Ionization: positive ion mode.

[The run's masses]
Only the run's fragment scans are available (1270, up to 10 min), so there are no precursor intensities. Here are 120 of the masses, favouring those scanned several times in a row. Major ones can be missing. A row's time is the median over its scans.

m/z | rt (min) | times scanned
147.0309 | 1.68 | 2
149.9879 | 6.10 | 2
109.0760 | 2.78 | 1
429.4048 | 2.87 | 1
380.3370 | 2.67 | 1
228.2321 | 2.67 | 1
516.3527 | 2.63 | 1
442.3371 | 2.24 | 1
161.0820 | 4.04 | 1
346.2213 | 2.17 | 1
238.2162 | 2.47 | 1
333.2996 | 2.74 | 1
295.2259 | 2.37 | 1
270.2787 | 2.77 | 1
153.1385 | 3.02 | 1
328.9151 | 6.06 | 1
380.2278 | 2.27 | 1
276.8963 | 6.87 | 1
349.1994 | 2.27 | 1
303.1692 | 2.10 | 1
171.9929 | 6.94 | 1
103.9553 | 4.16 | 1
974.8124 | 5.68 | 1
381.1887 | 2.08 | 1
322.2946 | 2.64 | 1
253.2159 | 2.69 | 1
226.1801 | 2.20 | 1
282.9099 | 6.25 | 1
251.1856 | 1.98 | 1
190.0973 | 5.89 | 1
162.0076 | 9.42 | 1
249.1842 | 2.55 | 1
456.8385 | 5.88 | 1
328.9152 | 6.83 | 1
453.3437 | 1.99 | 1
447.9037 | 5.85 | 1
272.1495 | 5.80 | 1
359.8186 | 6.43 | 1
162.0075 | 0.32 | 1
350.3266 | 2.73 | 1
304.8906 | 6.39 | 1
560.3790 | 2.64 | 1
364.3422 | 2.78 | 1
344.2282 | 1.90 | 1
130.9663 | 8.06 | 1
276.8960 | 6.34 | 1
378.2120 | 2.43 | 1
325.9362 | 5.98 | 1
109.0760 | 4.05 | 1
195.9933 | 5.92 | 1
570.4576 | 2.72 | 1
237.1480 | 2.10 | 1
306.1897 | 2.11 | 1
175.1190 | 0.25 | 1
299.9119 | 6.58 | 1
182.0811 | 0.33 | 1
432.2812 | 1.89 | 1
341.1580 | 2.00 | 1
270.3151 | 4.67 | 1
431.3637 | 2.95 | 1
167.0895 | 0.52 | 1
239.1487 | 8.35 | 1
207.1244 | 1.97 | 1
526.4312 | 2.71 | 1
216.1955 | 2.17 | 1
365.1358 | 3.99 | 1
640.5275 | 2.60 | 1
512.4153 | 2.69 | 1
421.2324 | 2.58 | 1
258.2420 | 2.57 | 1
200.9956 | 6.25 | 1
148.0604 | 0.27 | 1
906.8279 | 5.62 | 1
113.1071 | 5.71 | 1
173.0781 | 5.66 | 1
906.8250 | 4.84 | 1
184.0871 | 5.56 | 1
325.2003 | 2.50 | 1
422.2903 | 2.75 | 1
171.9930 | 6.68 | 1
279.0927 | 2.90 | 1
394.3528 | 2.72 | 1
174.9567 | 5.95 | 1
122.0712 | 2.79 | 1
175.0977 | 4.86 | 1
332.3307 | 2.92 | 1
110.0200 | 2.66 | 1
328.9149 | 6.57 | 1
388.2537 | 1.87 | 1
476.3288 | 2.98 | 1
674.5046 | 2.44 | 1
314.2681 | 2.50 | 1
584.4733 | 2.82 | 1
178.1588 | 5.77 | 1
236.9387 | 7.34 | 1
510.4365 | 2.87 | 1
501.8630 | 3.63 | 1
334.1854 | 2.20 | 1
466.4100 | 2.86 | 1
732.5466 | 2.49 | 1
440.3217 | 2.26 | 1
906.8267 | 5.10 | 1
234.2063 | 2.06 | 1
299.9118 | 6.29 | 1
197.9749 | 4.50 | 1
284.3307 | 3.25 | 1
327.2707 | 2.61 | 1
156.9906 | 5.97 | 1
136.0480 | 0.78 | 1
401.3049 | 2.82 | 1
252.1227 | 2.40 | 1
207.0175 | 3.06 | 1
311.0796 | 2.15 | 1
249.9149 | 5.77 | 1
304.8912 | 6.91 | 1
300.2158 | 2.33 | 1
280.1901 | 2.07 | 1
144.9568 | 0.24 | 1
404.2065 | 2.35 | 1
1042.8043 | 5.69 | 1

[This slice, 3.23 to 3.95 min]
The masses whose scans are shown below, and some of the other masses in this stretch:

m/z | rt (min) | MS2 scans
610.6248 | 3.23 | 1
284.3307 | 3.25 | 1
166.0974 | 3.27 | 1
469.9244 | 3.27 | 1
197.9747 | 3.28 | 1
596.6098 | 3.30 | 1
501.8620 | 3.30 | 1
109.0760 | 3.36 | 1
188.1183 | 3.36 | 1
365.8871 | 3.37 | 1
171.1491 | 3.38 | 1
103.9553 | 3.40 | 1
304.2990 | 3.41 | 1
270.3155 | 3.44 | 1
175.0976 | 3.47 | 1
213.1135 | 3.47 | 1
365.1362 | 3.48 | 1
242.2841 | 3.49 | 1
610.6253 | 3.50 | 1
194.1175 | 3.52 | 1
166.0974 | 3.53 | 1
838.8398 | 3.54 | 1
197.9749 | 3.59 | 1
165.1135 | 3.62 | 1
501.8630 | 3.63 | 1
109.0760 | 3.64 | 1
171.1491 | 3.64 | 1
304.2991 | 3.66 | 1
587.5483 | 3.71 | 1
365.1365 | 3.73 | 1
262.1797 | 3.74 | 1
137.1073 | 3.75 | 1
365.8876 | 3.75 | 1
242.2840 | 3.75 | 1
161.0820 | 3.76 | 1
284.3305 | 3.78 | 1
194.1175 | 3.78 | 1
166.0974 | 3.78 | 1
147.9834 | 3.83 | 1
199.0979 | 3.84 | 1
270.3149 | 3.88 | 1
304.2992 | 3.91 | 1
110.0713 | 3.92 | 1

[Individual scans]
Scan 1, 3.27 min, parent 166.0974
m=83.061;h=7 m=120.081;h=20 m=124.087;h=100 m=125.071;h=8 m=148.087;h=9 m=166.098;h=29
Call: Ion C8H12N3O+, likely [M+H]+ of C8H11N3O; structure open. Confidence 0.87.
Peak assignments: 83.061 = C4H7N2+ (C4H5NO lost); 124.087 = C6H10N3+ (C2H2O lost); 125.071 = C6H9N2O+ (C2H3N lost); 148.087 = C8H10N3+ (H2O lost); 166.098 = C8H12N3O+ precursor
Candidates for C8H11N3O [M+H]+, with the chance of each: N-(2,5-dimethylpyrimidin-4-yl)acetamide, CC(=O)Nc1nc(C)ncc1C (in silico): 9%; CC(=O)Nc1cnc(C)nc1C (in silico): 4%; CC(=O)Nc1nc(C)cnc1C (in silico): 4%; none of these: 83%

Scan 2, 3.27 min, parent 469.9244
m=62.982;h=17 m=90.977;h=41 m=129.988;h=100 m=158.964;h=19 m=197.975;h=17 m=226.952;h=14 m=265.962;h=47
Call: Reads as inorganic or metal-containing ion. Confidence 0.80.

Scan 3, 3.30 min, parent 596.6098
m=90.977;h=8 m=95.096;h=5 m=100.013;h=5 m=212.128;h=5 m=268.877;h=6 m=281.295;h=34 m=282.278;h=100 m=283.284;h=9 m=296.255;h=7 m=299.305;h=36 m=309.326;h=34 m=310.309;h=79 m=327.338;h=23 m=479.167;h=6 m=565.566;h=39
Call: Tentative composition C37H78N3O2+. Confidence 0.53.
Peak assignments: 281.295 = C18H37N2+; 282.278 = C18H36NO+; 299.305 = C18H39N2O+; 309.326 = C20H41N2+; 310.309 = C20H40NO+; 327.338 = C20H43N2O+; 565.566 = C36H73N2O2+ (CH5N lost)
Candidates for C37H74N2O2 [M+NH4]+, with the chance of each: N-[2-(heptadecanoylamino)ethyl]octadecanamide, CCCCCCCCCCCCCCCCCC(=O)NCCNC(=O)CCCCCCCCCCCCCCCC: 31%; none of these: 69%

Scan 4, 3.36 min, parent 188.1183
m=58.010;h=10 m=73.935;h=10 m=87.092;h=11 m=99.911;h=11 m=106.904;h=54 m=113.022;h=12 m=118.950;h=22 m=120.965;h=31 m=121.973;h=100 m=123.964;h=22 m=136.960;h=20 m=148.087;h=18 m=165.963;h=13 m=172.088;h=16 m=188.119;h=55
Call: Tentative composition C11H14N3+. The call may need more than this one scan. Some main peaks are unassigned, so the spectrum may be mixed.

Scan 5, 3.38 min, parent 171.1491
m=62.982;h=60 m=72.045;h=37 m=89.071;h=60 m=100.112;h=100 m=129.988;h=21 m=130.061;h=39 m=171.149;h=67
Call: Ion C9H19N2O+, likely [M+H]+ of C9H18N2O; structure open. Confidence 0.94.
Peak assignments: 72.045 = C3H6NO+ (C6H13N lost); 89.071 = C3H9N2O+ (C6H10 lost); 100.112 = C6H14N+ (C3H5NO lost); 171.149 = C9H19N2O+ precursor

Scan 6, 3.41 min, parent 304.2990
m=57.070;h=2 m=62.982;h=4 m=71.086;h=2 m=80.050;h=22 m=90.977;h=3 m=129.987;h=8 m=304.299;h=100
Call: Cetylpyridinium, CCCCCCCCCCCCCCCC[n+]1ccccc1 or a close isomer (C21H38N, [M]+). Confidence 0.92. Likely class: Pyridines and derivatives.
Peak assignments: 57.070 = C4H9+; 71.086 = C5H11+; 80.050 = C5H6N+; 304.299 = C21H38N+ precursor

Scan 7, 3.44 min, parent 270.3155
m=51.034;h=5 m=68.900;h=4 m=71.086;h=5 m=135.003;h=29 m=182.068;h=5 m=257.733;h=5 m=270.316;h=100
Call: Tentative composition C18H40N+.

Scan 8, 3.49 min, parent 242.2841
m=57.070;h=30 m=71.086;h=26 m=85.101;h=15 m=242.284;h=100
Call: The ion is C16H36N+. Confidence 1.00.
Peak assignments: 57.070 = C4H9+; 71.086 = C5H11+; 85.101 = C6H13+; 242.284 = C16H36N+ precursor

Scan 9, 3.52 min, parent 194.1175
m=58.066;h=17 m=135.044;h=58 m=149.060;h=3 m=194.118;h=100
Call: Ion C11H16NO2+, likely [M+H]+ of C11H15NO2; structure open. Confidence 0.96.
Peak assignments: 58.066 = C3H8N+; 135.044 = C8H7O2+ (C3H9N lost); 149.060 = C9H9O2+ (C2H7N lost); 194.118 = C11H16NO2+ precursor
Candidates for C11H15NO2 [M+H]+, with the chance of each: 1,3-Benzodioxolylbutanamine, CCC(N)Cc1ccc2c(c1)OCO2: 8%; CNC(C)Cc1cccc(C(=O)O)c1 (in silico): 6%; 3-[[ethyl(methyl)amino]methyl]benzoic acid, CCN(C)Cc1cccc(C(=O)O)c1: 5%; none of these: 81%

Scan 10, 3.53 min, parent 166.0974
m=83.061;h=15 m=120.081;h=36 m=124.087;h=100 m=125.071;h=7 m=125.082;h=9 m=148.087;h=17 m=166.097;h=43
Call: Ion C8H12N3O+, likely [M+H]+ of C8H11N3O; structure open. Confidence 0.84.
Peak assignments: 83.061 = C4H7N2+ (C4H5NO lost); 124.087 = C6H10N3+ (C2H2O lost); 125.071 = C6H9N2O+ (C2H3N lost); 148.087 = C8H10N3+ (H2O lost); 166.097 = C8H12N3O+ precursor

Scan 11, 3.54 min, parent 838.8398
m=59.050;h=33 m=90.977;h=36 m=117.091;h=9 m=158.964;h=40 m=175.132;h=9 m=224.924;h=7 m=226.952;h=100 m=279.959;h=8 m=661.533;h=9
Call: Fragments with one fitting formula: 117.091 C6H13O2+, 59.050 C3H7O+.

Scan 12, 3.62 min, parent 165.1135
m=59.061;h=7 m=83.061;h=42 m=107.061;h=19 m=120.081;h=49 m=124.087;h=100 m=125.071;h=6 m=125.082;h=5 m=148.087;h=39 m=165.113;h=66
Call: The ion is C8H13N4+. Confidence 1.00.
Peak assignments: 59.061 = C2H7N2+; 83.061 = C4H7N2+ (C4H6N2 lost); 107.061 = C6H7N2+ (C2H6N2 lost); 124.087 = C6H10N3+ (C2H3N lost); 125.082 = C5H9N4+ (C3H4 lost); 148.087 = C8H10N3+ (NH3 lost); 165.113 = C8H13N4+ precursor

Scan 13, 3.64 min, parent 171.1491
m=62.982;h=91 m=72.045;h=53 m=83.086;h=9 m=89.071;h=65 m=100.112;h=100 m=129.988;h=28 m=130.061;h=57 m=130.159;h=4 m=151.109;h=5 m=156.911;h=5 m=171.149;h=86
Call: Ion C9H19N2O+, likely [M+H]+ of C9H18N2O; structure open. Confidence 0.94.
Peak assignments: 72.045 = C3H6NO+ (C6H13N lost); 83.086 = C6H11+ (C3H8N2O lost); 89.071 = C3H9N2O+ (C6H10 lost); 100.112 = C6H14N+ (C3H5NO lost); 171.149 = C9H19N2O+ precursor

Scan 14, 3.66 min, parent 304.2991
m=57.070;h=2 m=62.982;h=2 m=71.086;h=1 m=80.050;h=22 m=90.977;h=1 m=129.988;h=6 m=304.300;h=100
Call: Cetylpyridinium, CCCCCCCCCCCCCCCC[n+]1ccccc1 or a close isomer (C21H38N, [M]+). Confidence 0.92. Likely class: Pyridines and derivatives.
Peak assignments: 57.070 = C4H9+; 71.086 = C5H11+; 80.050 = C5H6N+; 304.300 = C21H38N+ precursor

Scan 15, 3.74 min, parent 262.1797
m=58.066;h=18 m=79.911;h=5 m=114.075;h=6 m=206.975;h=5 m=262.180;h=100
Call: The ion is C16H24NO2+. Confidence 0.93.
Peak assignments: 58.066 = C3H8N+; 262.180 = C16H24NO2+ precursor

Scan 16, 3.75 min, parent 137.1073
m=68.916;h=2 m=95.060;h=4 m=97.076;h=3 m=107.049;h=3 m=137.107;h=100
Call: Ion C8H13N2+, likely [M+H]+ of C8H12N2; structure open. Confidence 0.97.
Peak assignments: 95.060 = C5H7N2+ (C3H6 lost); 97.076 = C5H9N2+ (C3H4 lost); 137.107 = C8H13N2+ precursor
Candidates for C8H12N2 [M+H]+, with the chance of each: 2-Isopropyl-5-methylpyrazine, Cc1cnc(C(C)C)cn1: 38%; 2-methylidene-1-propan-2-ylpyrazine, C=C1C=NC=CN1C(C)C: 3%; none of these: 59%

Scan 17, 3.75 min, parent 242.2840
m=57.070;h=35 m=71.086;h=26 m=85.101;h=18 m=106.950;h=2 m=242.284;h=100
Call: The ion is C16H36N+. Confidence 1.00. Likely class: Organonitrogen compounds.
Peak assignments: 57.070 = C4H9+; 71.086 = C5H11+; 85.101 = C6H13+; 242.284 = C16H36N+ precursor

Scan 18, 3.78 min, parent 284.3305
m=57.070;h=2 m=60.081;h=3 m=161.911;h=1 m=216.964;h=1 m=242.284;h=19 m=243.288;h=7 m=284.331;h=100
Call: The ion is C19H42N+. Confidence 1.00. Likely class: Organonitrogen compounds.
Peak assignments: 57.070 = C4H9+; 60.081 = C3H10N+; 242.284 = C16H36N+ (C3H6 lost); 284.331 = C19H42N+ precursor

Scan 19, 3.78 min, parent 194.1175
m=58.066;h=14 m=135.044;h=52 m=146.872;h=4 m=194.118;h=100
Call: Ion C11H16NO2+, likely [M+H]+ of C11H15NO2; structure open. Confidence 0.93.
Peak assignments: 58.066 = C3H8N+; 135.044 = C8H7O2+ (C3H9N lost); 194.118 = C11H16NO2+ precursor
Candidates for C11H15NO2 [M+H]+, with the chance of each: 1,3-Benzodioxolylbutanamine, CCC(N)Cc1ccc2c(c1)OCO2: 13%; CNC(C)Cc1cccc(C(=O)O)c1 (in silico): 8%; 3-[[ethyl(methyl)amino]methyl]benzoic acid, CCN(C)Cc1cccc(C(=O)O)c1: 6%; none of these: 73%

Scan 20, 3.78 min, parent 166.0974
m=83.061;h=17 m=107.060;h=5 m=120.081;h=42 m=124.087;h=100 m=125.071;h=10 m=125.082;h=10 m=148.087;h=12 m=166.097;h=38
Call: Ion C8H12N3O+, likely [M+H]+ of C8H11N3O; structure open. Confidence 0.82.
Peak assignments: 83.061 = C4H7N2+ (C4H5NO lost); 107.060 = C6H7N2+ (C2H5NO lost); 124.087 = C6H10N3+ (C2H2O lost); 125.071 = C6H9N2O+ (C2H3N lost); 148.087 = C8H10N3+ (H2O lost); 166.097 = C8H12N3O+ precursor
Candidates for C8H11N3O [M+H]+, with the chance of each: N-(4,6-dimethylpyrimidin-2-yl)acetamide, CC(=O)Nc1nc(C)cc(C)n1: 10%; none of these: 90%

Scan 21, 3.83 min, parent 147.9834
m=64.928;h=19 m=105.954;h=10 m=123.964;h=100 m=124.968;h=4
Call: Reads as inorganic or metal-containing ion. Confidence 0.80.

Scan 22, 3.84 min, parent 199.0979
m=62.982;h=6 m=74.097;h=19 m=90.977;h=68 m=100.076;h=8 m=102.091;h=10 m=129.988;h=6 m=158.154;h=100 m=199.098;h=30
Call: No confident match or formula.

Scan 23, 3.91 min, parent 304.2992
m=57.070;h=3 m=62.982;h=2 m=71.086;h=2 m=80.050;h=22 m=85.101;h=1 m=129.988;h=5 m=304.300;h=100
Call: Cetylpyridinium, CCCCCCCCCCCCCCCC[n+]1ccccc1 or a close isomer (C21H38N, [M]+). Confidence 0.92. Likely class: Pyridines and derivatives.
Peak assignments: 57.070 = C4H9+; 71.086 = C5H11+; 80.050 = C5H6N+; 85.101 = C6H13+; 304.300 = C21H38N+ precursor

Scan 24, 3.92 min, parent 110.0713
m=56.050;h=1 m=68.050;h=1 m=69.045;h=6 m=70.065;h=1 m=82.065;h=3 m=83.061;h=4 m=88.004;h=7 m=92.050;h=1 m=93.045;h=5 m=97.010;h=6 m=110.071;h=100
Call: Tentative composition C5H8N3+. The call may need more than this one scan.

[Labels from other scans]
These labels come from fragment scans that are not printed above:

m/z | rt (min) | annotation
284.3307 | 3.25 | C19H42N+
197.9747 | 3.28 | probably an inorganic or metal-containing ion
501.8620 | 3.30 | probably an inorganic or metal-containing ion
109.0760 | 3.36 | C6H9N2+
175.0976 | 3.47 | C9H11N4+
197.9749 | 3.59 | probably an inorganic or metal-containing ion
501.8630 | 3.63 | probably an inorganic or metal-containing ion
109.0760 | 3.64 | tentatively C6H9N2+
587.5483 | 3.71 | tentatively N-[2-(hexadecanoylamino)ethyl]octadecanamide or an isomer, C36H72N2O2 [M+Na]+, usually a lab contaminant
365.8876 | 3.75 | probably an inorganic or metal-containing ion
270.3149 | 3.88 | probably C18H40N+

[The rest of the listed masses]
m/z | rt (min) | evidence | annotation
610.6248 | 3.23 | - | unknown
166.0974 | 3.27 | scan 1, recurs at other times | probably C8H11N3O [M+H]+ (perhaps background, or a peak's tail)
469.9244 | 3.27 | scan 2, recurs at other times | probably an inorganic or metal-containing ion (perhaps background, or a peak's tail)
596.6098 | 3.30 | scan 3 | tentatively C37H78N3O2+
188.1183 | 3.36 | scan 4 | tentatively C11H14N3+ (the spectrum may be mixed)
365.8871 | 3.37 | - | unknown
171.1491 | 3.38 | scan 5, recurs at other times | probably C9H18N2O [M+H]+ (perhaps background, or a peak's tail)
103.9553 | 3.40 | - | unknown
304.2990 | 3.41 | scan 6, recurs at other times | Cetylpyridinium or an isomer, C21H38N [M]+, usually a lab contaminant (perhaps background, or a peak's tail)
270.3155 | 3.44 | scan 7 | tentatively C18H40N+
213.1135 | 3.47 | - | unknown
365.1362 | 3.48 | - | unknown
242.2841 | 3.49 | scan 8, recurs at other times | C16H36N+ (perhaps background, or a peak's tail)
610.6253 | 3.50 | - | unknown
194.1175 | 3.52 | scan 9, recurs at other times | probably C11H15NO2 [M+H]+ (perhaps background, or a peak's tail)
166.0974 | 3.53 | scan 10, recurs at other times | probably C8H11N3O [M+H]+ (perhaps background, or a peak's tail)
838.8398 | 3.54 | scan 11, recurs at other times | unknown (perhaps background, or a peak's tail)
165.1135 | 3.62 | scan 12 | C8H13N4+
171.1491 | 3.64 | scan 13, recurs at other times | probably C9H18N2O [M+H]+ (perhaps background, or a peak's tail)
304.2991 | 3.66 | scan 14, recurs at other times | Cetylpyridinium or an isomer, C21H38N [M]+, usually a lab contaminant (perhaps background, or a peak's tail)
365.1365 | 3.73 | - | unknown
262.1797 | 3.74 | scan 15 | C16H24NO2+
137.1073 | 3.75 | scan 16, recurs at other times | probably C8H12N2 [M+H]+ (perhaps background, or a peak's tail)
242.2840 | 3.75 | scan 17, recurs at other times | C16H36N+ (perhaps background, or a peak's tail)
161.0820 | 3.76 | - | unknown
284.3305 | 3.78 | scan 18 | C19H42N+
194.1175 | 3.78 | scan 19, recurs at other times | probably C11H15NO2 [M+H]+ (perhaps background, or a peak's tail)
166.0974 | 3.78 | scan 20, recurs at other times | probably C8H11N3O [M+H]+ (perhaps background, or a peak's tail)
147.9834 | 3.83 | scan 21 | probably an inorganic or metal-containing ion
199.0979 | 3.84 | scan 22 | unknown
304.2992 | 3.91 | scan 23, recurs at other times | Cetylpyridinium or an isomer, C21H38N [M]+, usually a lab contaminant (perhaps background, or a peak's tail)
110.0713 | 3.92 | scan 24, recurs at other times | tentatively C5H8N3+ (perhaps background, or a peak's tail)